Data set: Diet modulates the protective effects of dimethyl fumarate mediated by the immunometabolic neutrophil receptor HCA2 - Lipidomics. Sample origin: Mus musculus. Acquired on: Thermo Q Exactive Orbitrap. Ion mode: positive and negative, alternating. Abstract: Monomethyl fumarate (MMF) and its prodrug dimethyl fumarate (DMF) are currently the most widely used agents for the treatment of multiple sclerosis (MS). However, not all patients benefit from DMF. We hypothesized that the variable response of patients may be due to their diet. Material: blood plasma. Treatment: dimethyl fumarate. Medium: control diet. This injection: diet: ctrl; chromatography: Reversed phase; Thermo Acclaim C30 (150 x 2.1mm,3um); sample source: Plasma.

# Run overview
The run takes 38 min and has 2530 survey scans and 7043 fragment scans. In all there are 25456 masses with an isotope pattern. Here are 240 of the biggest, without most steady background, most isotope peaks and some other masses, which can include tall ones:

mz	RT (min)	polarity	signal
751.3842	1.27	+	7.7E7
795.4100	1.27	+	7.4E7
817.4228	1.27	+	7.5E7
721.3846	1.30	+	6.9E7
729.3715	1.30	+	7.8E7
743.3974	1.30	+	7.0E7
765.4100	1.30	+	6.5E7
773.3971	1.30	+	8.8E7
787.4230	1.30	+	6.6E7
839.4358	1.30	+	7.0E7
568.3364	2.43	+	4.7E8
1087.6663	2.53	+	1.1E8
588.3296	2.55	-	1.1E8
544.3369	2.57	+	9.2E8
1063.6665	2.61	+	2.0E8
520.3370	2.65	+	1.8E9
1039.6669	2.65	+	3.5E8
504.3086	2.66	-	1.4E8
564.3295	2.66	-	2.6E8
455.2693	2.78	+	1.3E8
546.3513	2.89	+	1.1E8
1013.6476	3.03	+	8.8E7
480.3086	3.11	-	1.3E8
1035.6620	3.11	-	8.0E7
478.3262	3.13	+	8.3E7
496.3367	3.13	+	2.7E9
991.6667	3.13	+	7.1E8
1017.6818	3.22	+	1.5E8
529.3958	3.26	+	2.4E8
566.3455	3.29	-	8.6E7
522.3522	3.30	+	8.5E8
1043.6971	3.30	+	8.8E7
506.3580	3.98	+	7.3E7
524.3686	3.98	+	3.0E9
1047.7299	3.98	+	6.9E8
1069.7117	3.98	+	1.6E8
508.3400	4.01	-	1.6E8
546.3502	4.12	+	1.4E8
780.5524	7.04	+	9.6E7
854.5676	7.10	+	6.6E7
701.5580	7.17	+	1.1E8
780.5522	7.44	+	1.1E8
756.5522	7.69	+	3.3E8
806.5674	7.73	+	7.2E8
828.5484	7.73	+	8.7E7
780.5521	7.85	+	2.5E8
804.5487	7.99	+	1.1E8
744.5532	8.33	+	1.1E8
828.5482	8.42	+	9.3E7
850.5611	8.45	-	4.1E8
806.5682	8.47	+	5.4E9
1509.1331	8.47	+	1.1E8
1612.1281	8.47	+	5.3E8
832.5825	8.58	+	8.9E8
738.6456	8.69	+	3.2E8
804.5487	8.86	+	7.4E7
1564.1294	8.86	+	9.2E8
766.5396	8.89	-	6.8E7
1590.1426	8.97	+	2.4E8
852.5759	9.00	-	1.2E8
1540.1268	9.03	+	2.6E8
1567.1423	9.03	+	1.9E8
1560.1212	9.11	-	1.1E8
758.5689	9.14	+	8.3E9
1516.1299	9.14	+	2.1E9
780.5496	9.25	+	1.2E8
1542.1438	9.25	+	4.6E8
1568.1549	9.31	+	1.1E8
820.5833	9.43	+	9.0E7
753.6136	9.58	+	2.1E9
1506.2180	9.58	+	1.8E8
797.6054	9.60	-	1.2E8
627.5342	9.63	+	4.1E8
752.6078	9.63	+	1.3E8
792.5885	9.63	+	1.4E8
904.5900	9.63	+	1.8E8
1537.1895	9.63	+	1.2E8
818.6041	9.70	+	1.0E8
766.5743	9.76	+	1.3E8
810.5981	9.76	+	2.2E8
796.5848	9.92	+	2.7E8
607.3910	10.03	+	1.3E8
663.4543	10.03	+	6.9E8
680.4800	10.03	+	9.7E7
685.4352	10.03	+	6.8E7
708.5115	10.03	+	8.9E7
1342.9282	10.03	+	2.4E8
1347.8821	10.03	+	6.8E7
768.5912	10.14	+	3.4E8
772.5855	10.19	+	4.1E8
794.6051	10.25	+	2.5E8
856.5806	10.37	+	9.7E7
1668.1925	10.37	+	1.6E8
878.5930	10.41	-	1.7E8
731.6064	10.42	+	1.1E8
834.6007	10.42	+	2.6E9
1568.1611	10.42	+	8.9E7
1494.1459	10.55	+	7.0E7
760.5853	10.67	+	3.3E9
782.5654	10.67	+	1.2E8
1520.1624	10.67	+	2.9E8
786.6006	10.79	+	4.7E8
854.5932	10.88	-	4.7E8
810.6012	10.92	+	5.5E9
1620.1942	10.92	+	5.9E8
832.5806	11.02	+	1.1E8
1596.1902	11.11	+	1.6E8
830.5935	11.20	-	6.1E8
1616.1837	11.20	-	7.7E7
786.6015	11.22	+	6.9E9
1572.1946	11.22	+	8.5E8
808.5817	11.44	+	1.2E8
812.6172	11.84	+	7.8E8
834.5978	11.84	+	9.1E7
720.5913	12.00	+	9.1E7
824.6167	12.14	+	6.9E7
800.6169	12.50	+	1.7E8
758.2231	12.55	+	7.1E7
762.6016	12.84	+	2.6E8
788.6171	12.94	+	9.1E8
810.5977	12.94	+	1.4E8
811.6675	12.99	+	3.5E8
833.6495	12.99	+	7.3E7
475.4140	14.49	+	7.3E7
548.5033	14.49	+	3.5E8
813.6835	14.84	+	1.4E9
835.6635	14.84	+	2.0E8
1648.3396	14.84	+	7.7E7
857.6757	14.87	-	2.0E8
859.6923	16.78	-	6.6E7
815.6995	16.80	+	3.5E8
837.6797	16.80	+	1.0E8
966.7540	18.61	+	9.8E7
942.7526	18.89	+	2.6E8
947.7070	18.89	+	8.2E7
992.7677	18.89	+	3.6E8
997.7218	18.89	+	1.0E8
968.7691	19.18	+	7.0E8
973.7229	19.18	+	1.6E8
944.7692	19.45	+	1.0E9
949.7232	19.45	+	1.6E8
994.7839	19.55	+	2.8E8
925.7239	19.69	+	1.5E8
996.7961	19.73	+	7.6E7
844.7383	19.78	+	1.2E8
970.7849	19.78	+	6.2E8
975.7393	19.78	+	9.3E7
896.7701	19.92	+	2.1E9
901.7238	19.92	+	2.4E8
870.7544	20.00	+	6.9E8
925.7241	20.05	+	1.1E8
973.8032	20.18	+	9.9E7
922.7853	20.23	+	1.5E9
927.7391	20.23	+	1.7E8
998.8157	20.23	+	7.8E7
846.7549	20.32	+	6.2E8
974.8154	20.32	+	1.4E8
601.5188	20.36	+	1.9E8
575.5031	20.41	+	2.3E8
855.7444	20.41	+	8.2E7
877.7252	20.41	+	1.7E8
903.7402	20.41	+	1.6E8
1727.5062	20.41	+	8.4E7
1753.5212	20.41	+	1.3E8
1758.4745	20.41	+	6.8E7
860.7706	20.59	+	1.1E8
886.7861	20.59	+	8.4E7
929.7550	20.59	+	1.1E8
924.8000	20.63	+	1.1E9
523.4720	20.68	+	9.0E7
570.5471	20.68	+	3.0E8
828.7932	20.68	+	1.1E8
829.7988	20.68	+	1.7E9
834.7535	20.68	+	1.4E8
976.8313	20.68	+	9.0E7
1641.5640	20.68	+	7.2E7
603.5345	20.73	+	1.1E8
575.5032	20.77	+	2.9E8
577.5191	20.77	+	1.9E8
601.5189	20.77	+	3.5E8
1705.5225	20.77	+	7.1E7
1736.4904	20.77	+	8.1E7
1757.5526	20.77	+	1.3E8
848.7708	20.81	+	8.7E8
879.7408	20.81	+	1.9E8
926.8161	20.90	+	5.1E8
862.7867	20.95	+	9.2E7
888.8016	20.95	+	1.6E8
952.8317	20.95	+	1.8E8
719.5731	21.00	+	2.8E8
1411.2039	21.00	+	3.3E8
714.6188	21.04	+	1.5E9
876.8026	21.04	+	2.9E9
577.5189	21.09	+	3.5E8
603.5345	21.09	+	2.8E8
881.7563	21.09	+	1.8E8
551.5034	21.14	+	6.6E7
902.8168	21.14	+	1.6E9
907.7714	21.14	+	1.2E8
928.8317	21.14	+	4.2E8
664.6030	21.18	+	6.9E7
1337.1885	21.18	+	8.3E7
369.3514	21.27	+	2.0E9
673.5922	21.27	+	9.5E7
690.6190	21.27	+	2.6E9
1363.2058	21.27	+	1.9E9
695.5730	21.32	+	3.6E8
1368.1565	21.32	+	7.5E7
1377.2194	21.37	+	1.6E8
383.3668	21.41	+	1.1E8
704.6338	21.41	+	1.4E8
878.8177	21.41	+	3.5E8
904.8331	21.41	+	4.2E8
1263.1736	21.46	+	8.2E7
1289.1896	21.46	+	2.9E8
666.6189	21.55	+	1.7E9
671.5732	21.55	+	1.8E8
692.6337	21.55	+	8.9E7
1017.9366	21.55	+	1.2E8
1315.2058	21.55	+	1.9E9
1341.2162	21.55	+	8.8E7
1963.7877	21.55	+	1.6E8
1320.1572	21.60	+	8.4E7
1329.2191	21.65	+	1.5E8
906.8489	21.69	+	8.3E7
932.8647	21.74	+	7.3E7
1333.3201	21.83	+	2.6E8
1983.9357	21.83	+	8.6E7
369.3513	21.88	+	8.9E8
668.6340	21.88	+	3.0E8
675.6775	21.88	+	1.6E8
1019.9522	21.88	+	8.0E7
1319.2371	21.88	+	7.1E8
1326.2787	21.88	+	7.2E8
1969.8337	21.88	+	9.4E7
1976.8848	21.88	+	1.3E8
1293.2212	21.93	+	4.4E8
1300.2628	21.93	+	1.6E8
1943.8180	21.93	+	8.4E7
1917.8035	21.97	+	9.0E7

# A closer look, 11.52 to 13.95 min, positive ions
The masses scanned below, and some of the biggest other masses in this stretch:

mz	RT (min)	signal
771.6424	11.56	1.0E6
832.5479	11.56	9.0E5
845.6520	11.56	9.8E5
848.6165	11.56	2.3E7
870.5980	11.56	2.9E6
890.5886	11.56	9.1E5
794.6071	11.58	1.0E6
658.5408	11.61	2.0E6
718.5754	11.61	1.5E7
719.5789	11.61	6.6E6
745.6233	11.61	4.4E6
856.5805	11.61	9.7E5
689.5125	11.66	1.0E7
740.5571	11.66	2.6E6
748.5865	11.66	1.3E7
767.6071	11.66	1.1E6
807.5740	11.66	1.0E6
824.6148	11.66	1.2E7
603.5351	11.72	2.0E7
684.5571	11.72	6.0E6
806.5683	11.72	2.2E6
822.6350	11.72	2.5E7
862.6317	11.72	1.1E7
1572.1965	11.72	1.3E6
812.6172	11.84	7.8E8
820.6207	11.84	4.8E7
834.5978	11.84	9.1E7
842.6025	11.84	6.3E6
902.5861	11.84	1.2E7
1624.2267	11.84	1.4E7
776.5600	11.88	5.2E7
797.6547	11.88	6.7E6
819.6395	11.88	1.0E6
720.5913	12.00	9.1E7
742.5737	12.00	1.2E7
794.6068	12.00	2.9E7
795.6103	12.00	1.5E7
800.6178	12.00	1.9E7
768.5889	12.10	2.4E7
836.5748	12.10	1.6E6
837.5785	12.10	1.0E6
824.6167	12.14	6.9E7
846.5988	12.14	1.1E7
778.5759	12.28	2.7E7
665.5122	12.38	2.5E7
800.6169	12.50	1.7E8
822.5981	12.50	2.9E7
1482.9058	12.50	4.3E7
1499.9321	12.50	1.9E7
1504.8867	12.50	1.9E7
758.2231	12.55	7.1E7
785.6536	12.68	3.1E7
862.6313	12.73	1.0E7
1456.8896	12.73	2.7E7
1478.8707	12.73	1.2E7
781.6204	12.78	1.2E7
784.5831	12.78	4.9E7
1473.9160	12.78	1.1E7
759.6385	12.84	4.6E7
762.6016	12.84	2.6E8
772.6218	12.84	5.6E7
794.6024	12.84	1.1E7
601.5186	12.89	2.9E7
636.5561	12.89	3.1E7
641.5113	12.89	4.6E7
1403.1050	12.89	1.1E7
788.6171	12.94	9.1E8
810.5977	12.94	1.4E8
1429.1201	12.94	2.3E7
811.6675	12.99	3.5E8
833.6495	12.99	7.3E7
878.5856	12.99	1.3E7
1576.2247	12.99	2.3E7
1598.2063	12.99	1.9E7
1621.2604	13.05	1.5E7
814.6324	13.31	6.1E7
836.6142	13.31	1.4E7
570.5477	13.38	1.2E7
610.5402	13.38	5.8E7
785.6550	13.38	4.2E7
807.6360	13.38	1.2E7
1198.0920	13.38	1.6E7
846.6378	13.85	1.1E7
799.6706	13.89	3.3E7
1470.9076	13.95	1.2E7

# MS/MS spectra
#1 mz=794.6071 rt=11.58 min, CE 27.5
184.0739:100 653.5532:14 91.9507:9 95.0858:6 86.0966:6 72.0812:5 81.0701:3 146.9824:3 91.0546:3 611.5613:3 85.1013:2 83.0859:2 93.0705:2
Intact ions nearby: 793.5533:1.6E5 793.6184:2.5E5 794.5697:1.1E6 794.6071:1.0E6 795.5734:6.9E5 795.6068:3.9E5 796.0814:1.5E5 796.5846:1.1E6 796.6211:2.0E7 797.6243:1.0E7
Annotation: Likely the lipid PC O-38:5 (C46H84NO7P, [M+H]+). The spectrum may be mixed.
Annotated peaks:
184.0739 C5H15NO4P+
95.0858 C7H11+
86.0966 C5H12N+
72.0812 C4H10N+

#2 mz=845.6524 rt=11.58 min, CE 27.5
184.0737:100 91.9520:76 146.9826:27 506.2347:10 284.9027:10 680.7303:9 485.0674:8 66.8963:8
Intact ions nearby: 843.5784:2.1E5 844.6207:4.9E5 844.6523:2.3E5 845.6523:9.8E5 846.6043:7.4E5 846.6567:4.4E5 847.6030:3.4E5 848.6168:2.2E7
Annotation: Likely the lipid SM 45:7;O2 (C50H89N2O6P, [M+H]+). Some main peaks are unassigned, so the spectrum may be mixed.

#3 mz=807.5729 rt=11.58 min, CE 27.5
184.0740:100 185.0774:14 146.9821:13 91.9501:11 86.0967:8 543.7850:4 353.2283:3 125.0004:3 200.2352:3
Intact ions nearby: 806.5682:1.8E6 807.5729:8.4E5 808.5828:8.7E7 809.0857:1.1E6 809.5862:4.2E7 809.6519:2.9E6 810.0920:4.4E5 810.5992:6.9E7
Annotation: Likely the lipid PC 38:6 (C46H80NO8P, [M+H]+). What was isolated is the M+1 isotope of that ion.

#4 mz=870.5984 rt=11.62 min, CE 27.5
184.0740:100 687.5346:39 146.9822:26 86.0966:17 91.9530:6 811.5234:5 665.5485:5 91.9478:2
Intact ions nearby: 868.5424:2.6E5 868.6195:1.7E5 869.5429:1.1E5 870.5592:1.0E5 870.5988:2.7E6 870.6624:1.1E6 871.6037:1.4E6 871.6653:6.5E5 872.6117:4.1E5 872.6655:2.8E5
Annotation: Tentative composition C49H86NNaO8P+.
Annotated peaks:
811.5234 C46H77NaO8P+ (loss of C3H9N)
146.9822 C2H5NaO4P+
86.0966 C5H12N+

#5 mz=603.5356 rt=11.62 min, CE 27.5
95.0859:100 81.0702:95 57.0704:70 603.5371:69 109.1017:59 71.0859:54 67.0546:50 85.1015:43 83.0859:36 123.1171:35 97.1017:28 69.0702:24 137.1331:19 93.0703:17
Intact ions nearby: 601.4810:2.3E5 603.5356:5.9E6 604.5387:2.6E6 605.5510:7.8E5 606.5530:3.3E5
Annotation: C39H71O4+; most likely C39H72O5 as [M+H-H2O]+. No structure assigned.
Annotated peaks:
603.5371 C39H71O4+ (precursor)
137.1331 C10H17+
123.1171 C9H15+
109.1017 C8H13+
97.1017 C7H13+
95.0859 C7H11+
93.0703 C7H9+
85.1015 C6H13+
83.0859 C6H11+
81.0702 C6H9+
71.0859 C5H11+
69.0702 C5H9+
67.0546 C5H7+
57.0704 C4H9+

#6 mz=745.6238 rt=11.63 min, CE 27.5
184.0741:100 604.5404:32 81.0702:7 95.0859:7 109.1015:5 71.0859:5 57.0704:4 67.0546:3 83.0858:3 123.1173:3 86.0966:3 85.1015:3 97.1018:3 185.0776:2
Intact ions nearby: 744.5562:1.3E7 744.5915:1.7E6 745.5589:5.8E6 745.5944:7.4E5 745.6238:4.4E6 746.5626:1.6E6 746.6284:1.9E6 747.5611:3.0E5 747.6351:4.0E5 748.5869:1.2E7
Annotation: C42H86N2O6P+; most likely C42H85N2O6P as [M+H]+. No structure assigned. The spectrum may be mixed.
Annotated peaks:
184.0741 C5H15NO4P+
109.1015 C8H13+
95.0859 C7H11+
81.0702 C6H9+
71.0859 C5H11+
57.0704 C4H9+

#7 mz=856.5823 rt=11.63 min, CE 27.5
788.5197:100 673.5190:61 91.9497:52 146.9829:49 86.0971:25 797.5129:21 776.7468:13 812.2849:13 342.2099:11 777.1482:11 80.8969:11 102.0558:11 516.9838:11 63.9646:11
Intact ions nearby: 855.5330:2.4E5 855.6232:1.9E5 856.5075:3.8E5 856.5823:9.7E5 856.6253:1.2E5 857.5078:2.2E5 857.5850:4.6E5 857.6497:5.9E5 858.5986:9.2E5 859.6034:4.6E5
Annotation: Likely the lipid PC 40:6 (C48H84NO8P, [M+Na]+).
Annotated peaks:
797.5129 C45H75NaO8P+ (loss of C3H9N)
788.5197 C43H76NNaO8P+ (loss of C5H8)
146.9829 C2H5NaO4P+
102.0558 C4H8NO2+
86.0971 C5H12N+

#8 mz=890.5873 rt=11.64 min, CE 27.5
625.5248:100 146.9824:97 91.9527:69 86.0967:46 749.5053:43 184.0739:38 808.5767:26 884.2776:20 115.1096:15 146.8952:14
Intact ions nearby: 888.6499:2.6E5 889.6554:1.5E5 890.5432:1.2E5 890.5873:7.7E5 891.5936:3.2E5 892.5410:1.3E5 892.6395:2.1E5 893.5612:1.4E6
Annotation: Tentative composition C48H86NNaO10P+. Another ion of the same compound would help confirm this.
Annotated peaks:
625.5248 C41H69O4+
146.9824 C2H5NaO4P+
86.0967 C5H12N+

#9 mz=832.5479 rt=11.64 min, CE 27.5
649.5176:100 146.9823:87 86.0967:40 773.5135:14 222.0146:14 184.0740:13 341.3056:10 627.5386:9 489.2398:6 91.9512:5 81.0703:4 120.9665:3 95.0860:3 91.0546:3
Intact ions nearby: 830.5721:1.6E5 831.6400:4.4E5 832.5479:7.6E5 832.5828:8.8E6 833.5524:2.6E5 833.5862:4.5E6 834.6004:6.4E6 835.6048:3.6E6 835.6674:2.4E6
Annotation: Tentative composition C47H79NO9P+. Another ion of the same compound would help confirm this. The spectrum may be mixed.

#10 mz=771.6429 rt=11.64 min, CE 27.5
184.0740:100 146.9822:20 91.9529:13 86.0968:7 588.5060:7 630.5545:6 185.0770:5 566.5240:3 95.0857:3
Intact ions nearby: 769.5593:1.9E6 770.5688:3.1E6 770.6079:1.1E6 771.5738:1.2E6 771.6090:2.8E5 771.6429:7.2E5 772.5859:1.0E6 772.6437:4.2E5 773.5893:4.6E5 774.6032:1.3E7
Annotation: Likely the lipid SM 39:2;O2 (C44H87N2O6P, [M+H]+). A better scan would help confirm this. The spectrum may be mixed.
Annotated peaks:
184.0740 C5H15NO4P+
86.0968 C5H12N+

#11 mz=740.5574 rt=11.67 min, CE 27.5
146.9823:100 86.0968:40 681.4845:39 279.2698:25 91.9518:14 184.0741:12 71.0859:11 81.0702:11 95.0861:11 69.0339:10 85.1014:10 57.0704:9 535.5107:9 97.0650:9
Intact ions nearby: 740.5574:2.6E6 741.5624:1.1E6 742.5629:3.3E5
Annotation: C40H80NNaO7P+; most likely C40H80NO7P as [M+Na]+. No structure assigned. Class: Glycerophospholipids.
Annotated peaks:
681.4845 C37H71NaO7P+ (loss of C3H9N)
279.2698 C19H35O+
146.9823 C2H5NaO4P+
97.0650 C6H9O+
95.0861 C7H11+
86.0968 C5H12N+
85.1014 C6H13+
81.0702 C6H9+
71.0859 C5H11+
69.0339 C4H5O+
57.0704 C4H9+

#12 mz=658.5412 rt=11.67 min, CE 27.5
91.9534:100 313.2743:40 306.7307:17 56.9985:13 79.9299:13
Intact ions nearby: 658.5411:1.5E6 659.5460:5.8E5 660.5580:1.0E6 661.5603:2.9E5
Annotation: Tentative composition C41H72NO5+. Some main peaks are unassigned, so the spectrum may be mixed.

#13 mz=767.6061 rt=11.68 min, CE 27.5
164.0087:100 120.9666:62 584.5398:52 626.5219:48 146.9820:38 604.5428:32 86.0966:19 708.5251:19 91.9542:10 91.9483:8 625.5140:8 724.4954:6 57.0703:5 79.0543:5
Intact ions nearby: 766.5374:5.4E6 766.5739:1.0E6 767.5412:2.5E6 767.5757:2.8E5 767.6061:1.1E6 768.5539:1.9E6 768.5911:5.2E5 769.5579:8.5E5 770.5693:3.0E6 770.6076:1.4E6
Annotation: Comes out with scan 6, and together they fit one molecule, C42H85N2O6P, as [M+H]+ there and [M+Na]+ here. Likely the lipid PE-Cer 40:1;O2 (C42H85N2O6P, [M+Na]+). The spectrum may be mixed.
Annotated peaks:
164.0087 C2H8NNaO4P+
146.9820 C2H5NaO4P+
86.0966 C5H12N+
79.0543 C6H7+
57.0703 C4H9+

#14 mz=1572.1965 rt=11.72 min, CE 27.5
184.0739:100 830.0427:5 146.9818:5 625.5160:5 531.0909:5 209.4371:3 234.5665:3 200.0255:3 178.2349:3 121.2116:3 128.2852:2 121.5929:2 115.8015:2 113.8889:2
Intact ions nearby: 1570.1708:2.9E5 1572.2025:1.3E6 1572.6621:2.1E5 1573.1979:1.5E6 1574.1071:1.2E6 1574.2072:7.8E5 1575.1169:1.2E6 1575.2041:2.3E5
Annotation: Likely the lipid PC 36:2 (C44H84NO8P, [2M+H]+). Another ion of the same compound would help confirm this.
Annotated peaks:
184.0739 C5H15NO4P+

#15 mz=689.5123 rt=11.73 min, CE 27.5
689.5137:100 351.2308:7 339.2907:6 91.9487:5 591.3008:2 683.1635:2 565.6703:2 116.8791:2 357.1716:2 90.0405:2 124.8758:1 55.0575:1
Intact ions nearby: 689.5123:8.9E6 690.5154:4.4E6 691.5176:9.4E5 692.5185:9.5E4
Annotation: Tentative composition C43H70NaO5+. Another ion of the same compound would help confirm this.

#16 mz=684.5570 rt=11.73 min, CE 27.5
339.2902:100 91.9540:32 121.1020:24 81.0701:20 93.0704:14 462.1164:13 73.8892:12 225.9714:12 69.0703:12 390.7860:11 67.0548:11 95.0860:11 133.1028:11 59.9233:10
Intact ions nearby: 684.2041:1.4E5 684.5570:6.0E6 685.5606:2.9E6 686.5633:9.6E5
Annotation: Tentative composition C43H74NO5+.
Annotated peaks:
339.2902 C21H39O3+
133.1028 C10H13+
121.1020 C9H13+
95.0860 C7H11+
93.0704 C7H9+
81.0701 C6H9+
69.0703 C5H9+
67.0548 C5H7+

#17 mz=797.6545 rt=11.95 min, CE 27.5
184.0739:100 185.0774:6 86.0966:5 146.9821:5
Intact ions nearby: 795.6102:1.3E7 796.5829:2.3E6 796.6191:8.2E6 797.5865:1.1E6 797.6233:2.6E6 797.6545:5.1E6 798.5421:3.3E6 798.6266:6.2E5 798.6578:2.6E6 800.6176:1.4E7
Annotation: Lipid SM 41:3;O2 (C46H89N2O6P, [M+H]+); chains and positions are not fixed.
Annotated peaks:
184.0739 C5H15NO4P+
86.0966 C5H12N+

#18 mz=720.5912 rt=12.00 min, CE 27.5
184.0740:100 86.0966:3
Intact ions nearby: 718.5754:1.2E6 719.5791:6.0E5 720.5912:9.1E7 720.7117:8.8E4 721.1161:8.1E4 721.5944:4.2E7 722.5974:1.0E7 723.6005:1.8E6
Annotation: Likely the lipid PC O-32:0 (C40H82NO7P, [M+H]+).
Annotated peaks:
184.0740 C5H15NO4P+

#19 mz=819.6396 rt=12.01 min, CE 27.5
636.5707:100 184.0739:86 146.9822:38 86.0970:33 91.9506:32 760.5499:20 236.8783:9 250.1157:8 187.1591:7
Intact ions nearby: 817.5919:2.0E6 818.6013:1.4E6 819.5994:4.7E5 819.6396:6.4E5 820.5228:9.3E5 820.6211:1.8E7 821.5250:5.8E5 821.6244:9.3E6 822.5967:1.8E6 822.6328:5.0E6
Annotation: Elutes with scan 17, and the two masses fit one molecule, C46H89N2O6P, as [M+H]+ there and [M+Na]+ here. Likely the lipid SM 41:3;O2 (C46H89N2O6P, [M+Na]+). Another ion of the same compound would help confirm this.
Annotated peaks:
146.9822 C2H5NaO4P+
86.0970 C5H12N+

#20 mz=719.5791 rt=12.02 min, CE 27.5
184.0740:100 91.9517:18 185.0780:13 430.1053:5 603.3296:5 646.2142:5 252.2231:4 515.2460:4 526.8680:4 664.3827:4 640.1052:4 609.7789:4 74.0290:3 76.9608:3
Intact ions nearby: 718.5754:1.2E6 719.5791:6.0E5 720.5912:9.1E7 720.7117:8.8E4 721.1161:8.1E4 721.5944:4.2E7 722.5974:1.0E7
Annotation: Likely the lipid PC O-32:1 (C40H80NO7P, [M+H]+). What was isolated is the M+1 isotope of that ion.

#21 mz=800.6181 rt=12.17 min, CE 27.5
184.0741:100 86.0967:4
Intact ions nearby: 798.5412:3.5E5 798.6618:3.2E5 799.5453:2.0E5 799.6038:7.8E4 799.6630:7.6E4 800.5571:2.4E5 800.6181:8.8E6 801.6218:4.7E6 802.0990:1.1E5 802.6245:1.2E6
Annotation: C45H87NO8P+; most likely C45H86NO8P as [M+H]+. No structure assigned. Class: Glycerophospholipids.
Annotated peaks:
184.0741 C5H15NO4P+

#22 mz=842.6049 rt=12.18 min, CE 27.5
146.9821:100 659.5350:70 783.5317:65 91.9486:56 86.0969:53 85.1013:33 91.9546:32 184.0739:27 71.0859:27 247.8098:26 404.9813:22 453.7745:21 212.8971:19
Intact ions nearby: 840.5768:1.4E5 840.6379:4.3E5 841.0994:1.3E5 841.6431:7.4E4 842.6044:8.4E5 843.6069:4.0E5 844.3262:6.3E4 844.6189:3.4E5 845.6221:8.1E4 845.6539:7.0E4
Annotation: C48H86NNaO7P+; most likely C48H86NO7P as [M+Na]+. No structure assigned. Class: Glycerophospholipids.
Annotated peaks:
783.5317 C45H77NaO7P+ (loss of C3H9N)
146.9821 C2H5NaO4P+
86.0969 C5H12N+
85.1013 C6H13+
71.0859 C5H11+

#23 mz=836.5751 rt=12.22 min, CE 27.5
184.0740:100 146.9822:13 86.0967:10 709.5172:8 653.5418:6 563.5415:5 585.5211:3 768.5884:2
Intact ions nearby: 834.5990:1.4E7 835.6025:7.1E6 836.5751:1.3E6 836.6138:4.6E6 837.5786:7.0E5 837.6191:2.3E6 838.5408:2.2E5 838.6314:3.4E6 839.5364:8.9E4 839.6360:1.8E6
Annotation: Tentative composition C47H83NO9P+. The spectrum may be mixed.
Annotated peaks:
709.5172 C41H74O7P+
563.5415 C37H71O3+
184.0740 C5H15NO4P+
86.0967 C5H12N+

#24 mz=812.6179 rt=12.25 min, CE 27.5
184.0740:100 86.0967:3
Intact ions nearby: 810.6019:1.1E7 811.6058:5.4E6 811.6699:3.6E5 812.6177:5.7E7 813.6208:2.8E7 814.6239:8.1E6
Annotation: Lipid PC 38:3 (C46H86NO8P, [M+H]+); chains and positions are not fixed.
Annotated peaks:
184.0740 C5H15NO4P+

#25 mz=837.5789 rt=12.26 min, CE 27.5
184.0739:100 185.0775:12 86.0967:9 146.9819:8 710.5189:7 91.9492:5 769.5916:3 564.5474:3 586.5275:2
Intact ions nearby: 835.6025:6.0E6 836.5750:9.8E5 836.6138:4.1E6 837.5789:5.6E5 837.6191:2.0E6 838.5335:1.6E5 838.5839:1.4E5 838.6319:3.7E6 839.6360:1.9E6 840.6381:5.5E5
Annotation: Tentative composition C47H83NO9P+. The spectrum may be mixed.

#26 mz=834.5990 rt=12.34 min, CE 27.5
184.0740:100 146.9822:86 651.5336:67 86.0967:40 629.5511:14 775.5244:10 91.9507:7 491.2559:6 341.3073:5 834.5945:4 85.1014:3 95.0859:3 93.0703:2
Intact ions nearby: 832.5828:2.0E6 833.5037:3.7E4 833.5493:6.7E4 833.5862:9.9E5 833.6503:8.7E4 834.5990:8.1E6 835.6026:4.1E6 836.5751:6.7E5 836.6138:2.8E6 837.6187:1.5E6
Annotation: Comes out with scan 24, and the two masses fit one molecule, C46H86NO8P, as [M+H]+ there and [M+Na]+ here. The ion is then C46H86NNaO8P+.
Annotated peaks:
834.5945 C46H86NNaO8P+ (precursor)
775.5244 C43H77NaO8P+ (loss of C3H9N)
491.2559 C25H41NaO6P+
341.3073 C21H41O3+
146.9822 C2H5NaO4P+
86.0967 C5H12N+

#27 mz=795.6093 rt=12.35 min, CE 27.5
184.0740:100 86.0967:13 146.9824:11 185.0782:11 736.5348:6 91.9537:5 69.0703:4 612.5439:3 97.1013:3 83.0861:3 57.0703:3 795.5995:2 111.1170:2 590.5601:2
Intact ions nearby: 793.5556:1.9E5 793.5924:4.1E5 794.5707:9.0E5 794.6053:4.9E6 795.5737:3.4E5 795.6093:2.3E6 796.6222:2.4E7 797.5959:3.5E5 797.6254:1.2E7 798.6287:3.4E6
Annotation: Likely the lipid PC O-38:5 (C46H84NO7P, [M+H]+). What was isolated is the M+1 isotope of that ion.

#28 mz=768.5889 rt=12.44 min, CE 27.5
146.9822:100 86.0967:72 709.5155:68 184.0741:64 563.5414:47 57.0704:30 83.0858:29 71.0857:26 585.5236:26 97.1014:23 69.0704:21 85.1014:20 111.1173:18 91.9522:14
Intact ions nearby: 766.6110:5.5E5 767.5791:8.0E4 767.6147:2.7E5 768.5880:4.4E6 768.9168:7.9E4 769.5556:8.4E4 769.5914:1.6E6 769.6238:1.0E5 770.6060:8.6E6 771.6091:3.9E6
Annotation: Tentative composition C42H84NNaO7P+. Class: Glycerophospholipids.
Annotated peaks:
709.5155 C39H75NaO7P+ (loss of C3H9N)
146.9822 C2H5NaO4P+
111.1173 C8H15+
97.1014 C7H13+
86.0967 C5H12N+
85.1014 C6H13+
83.0858 C6H11+
71.0857 C5H11+
69.0704 C5H9+
57.0704 C4H9+

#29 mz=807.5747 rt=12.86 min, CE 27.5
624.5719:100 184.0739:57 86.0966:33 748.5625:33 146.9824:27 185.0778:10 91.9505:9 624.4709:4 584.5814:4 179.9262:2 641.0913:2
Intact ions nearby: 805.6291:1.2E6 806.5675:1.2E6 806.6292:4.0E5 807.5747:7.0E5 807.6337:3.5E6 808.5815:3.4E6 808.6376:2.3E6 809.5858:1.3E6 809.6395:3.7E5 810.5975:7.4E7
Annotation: Likely the lipid PC 38:6 (C46H80NO8P, [M+H]+). What was isolated is the M+1 isotope of that ion. The spectrum may be mixed.

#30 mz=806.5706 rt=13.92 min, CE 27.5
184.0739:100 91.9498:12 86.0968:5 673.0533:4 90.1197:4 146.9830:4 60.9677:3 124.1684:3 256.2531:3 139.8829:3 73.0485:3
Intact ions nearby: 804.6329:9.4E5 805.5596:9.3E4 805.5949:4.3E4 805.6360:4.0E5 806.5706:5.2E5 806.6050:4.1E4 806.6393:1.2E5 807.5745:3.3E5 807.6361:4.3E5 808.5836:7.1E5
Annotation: C46H81NO8P+; most likely C46H80NO8P as [M+H]+. No structure assigned.
Annotated peaks:
184.0739 C5H15NO4P+
86.0968 C5H12N+

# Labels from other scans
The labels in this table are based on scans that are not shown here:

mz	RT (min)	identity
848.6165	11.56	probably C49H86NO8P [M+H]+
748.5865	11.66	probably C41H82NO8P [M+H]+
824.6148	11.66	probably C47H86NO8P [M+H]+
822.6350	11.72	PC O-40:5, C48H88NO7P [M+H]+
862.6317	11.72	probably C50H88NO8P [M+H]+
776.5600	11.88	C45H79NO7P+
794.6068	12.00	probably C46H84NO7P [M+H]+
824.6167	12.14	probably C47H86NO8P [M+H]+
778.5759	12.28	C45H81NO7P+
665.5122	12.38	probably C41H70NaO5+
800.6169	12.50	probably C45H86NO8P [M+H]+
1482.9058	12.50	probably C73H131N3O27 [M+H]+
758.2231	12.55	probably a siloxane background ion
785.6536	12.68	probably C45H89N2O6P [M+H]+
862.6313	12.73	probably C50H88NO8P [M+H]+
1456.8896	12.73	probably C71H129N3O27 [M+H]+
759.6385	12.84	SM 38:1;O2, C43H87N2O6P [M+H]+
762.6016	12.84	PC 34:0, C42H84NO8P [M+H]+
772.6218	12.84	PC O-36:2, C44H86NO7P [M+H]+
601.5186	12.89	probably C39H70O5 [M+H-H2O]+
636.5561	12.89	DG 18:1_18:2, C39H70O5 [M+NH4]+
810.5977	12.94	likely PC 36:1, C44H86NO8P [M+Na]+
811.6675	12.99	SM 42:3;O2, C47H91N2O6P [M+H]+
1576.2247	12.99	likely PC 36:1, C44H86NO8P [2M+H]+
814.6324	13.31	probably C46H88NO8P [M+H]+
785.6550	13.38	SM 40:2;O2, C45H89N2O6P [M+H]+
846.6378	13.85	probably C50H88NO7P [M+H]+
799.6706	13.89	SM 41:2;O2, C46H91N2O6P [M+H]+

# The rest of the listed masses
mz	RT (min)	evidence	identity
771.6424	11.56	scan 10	likely SM 39:2;O2, C44H87N2O6P [M+H]+ (the spectrum may be mixed)
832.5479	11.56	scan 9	tentatively C47H79NO9P+ (the spectrum may be mixed)
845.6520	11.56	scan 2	likely SM 45:7;O2, C50H89N2O6P [M+H]+ (the spectrum may be mixed)
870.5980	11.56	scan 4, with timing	probably [M+Na]+ of the molecule that gives 848.6165 (C49H86NO8P)
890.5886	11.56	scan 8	tentatively C48H86NNaO10P+
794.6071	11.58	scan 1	likely PC O-38:5, C46H84NO7P [M+H]+ (the spectrum may be mixed)
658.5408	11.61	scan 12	tentatively C41H72NO5+ (the spectrum may be mixed)
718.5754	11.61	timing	probably [M+H]+ of the molecule that gives 740.5571 (C40H80NO7P)
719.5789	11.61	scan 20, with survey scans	probably an isotope peak of 718.5754
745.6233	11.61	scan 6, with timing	probably [M+H]+ of the molecule that gives 767.6071 (likely PE-Cer 40:1;O2)
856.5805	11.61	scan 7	likely PC 40:6, C48H84NO8P [M+Na]+
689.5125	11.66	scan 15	tentatively C43H70NaO5+
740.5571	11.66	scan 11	probably C40H80NO7P [M+Na]+
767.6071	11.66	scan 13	likely PE-Cer 40:1;O2, C42H85N2O6P [M+Na]+ (the spectrum may be mixed)
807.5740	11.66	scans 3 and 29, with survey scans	probably an isotope peak of 806.5683
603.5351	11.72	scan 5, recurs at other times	probably C39H72O5 [M+H-H2O]+ (perhaps background, or a peak's tail)
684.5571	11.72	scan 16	tentatively C43H74NO5+
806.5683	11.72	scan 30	probably C46H80NO8P [M+H]+
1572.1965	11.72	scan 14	likely PC 36:2, C44H84NO8P [2M+H]+
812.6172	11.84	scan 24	PC 38:3, C46H86NO8P [M+H]+
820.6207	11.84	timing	probably [M+H]+ of the molecule that gives 842.6025 (C48H86NO7P)
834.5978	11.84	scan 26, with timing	probably [M+Na]+ of the molecule that gives 812.6172 (PC 38:3)
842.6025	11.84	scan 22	probably C48H86NO7P [M+Na]+
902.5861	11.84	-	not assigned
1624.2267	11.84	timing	probably [2M+H]+ of the molecule that gives 812.6172 (PC 38:3)
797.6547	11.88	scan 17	SM 41:3;O2, C46H89N2O6P [M+H]+
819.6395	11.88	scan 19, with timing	probably [M+Na]+ of the molecule that gives 797.6547 (SM 41:3;O2)
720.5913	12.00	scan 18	likely PC O-32:0, C40H82NO7P [M+H]+
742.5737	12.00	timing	probably [M+Na]+ of the molecule that gives 720.5913 (likely PC O-32:0)
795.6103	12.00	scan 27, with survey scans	probably an isotope peak of 794.6068
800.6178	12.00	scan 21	probably C45H86NO8P [M+H]+
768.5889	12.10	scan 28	tentatively C42H84NNaO7P+
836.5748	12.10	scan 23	tentatively C47H83NO9P+ (the spectrum may be mixed)
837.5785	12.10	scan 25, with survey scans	probably an isotope peak of 836.5748
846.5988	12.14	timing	probably [M+Na]+ of the molecule that gives 824.6167 (C47H86NO8P)
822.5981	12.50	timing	probably [M+Na]+ of the molecule that gives 800.6169 (C45H86NO8P)
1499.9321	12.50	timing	probably [M+NH4]+ of the molecule that gives 1482.9058 (C73H131N3O27)
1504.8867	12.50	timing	probably [M+Na]+ of the molecule that gives 1482.9058 (C73H131N3O27)
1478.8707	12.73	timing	probably [M+Na]+ of the molecule that gives 1456.8896 (C71H129N3O27)
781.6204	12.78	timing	probably [M+Na]+ of the molecule that gives 759.6385 (SM 38:1;O2)
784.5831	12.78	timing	probably [M+Na]+ of the molecule that gives 762.6016 (PC 34:0)
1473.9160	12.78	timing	probably [M+NH4]+ of the molecule that gives 1456.8896 (C71H129N3O27)
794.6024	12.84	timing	probably [M+Na]+ of the molecule that gives 772.6218 (PC O-36:2)
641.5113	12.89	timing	probably [M+Na]+ of the molecule that gives 636.5561 (DG 18:1_18:2)
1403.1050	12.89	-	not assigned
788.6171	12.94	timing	probably [M+H]+ of the molecule that gives 810.5977 (likely PC 36:1)
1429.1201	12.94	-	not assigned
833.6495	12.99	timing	probably [M+Na]+ of the molecule that gives 811.6675 (SM 42:3;O2)
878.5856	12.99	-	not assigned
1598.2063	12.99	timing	probably [2M+Na]+ of the molecule that gives 810.5977 (likely PC 36:1)
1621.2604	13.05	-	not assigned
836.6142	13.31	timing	probably [M+Na]+ of the molecule that gives 814.6324 (C46H88NO8P)
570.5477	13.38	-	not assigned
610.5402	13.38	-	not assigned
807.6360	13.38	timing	probably [M+Na]+ of the molecule that gives 785.6550 (SM 40:2;O2)
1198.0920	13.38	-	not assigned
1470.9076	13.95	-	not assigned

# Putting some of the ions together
- At 11.56 min, 2 masses probably come from one molecule, C49H86NO8P: 848.6165 [M+H]+ and 870.5980 [M+Na]+.
- At 11.66 min, 2 masses probably come from one molecule, likely PE-Cer 40:1;O2 (C42H85N2O6P): 767.6071 [M+Na]+ and 745.6233 [M+H]+.
- At 11.66 min, 2 masses probably come from one molecule, C40H80NO7P: 740.5571 [M+Na]+ and 718.5754 [M+H]+.
- At 11.84 min, 3 masses probably come from one molecule, PC 38:3 (C46H86NO8P): 812.6172 [M+H]+, 834.5978 [M+Na]+ and 1624.2267 [2M+H]+.
- At 11.84 min, 2 masses probably come from one molecule, C48H86NO7P: 842.6025 [M+Na]+ and 820.6207 [M+H]+.
- At 11.88 min, 2 masses probably come from one molecule, SM 41:3;O2 (C46H89N2O6P): 797.6547 [M+H]+ and 819.6395 [M+Na]+.
- At 12.00 min, 2 masses probably come from one molecule, likely PC O-32:0 (C40H82NO7P): 720.5913 [M+H]+ and 742.5737 [M+Na]+.
- At 12.14 min, 2 masses probably come from one molecule, C47H86NO8P: 824.6167 [M+H]+ and 846.5988 [M+Na]+.
- At 12.50 min, 2 masses probably come from one molecule, C45H86NO8P: 800.6169 [M+H]+ and 822.5981 [M+Na]+.
- At 12.50 min, 3 masses probably come from one molecule, C73H131N3O27: 1482.9058 [M+H]+, 1504.8867 [M+Na]+ and 1499.9321 [M+NH4]+.
- At 12.73 min, 3 masses probably come from one molecule, C71H129N3O27: 1456.8896 [M+H]+, 1478.8707 [M+Na]+ and 1473.9160 [M+NH4]+.
- At 12.84 min, 2 masses probably come from one molecule, PC 34:0 (C42H84NO8P): 762.6016 [M+H]+ and 784.5831 [M+Na]+.
- At 12.84 min, 2 masses probably come from one molecule, PC O-36:2 (C44H86NO7P): 772.6218 [M+H]+ and 794.6024 [M+Na]+.
- At 12.84 min, 2 masses probably come from one molecule, SM 38:1;O2 (C43H87N2O6P): 759.6385 [M+H]+ and 781.6204 [M+Na]+.
- At 12.89 min, 2 masses probably come from one molecule, DG 18:1_18:2 (C39H70O5): 636.5561 [M+NH4]+ and 641.5113 [M+Na]+.
- At 12.94 min, 3 masses probably come from one molecule, likely PC 36:1 (C44H86NO8P): 810.5977 [M+Na]+, 788.6171 [M+H]+ and 1598.2063 [2M+Na]+.
- At 12.99 min, 2 masses probably come from one molecule, SM 42:3;O2 (C47H91N2O6P): 811.6675 [M+H]+ and 833.6495 [M+Na]+.
- At 13.31 min, 2 masses probably come from one molecule, C46H88NO8P: 814.6324 [M+H]+ and 836.6142 [M+Na]+.
- At 13.38 min, 2 masses probably come from one molecule, SM 40:2;O2 (C45H89N2O6P): 785.6550 [M+H]+ and 807.6360 [M+Na]+.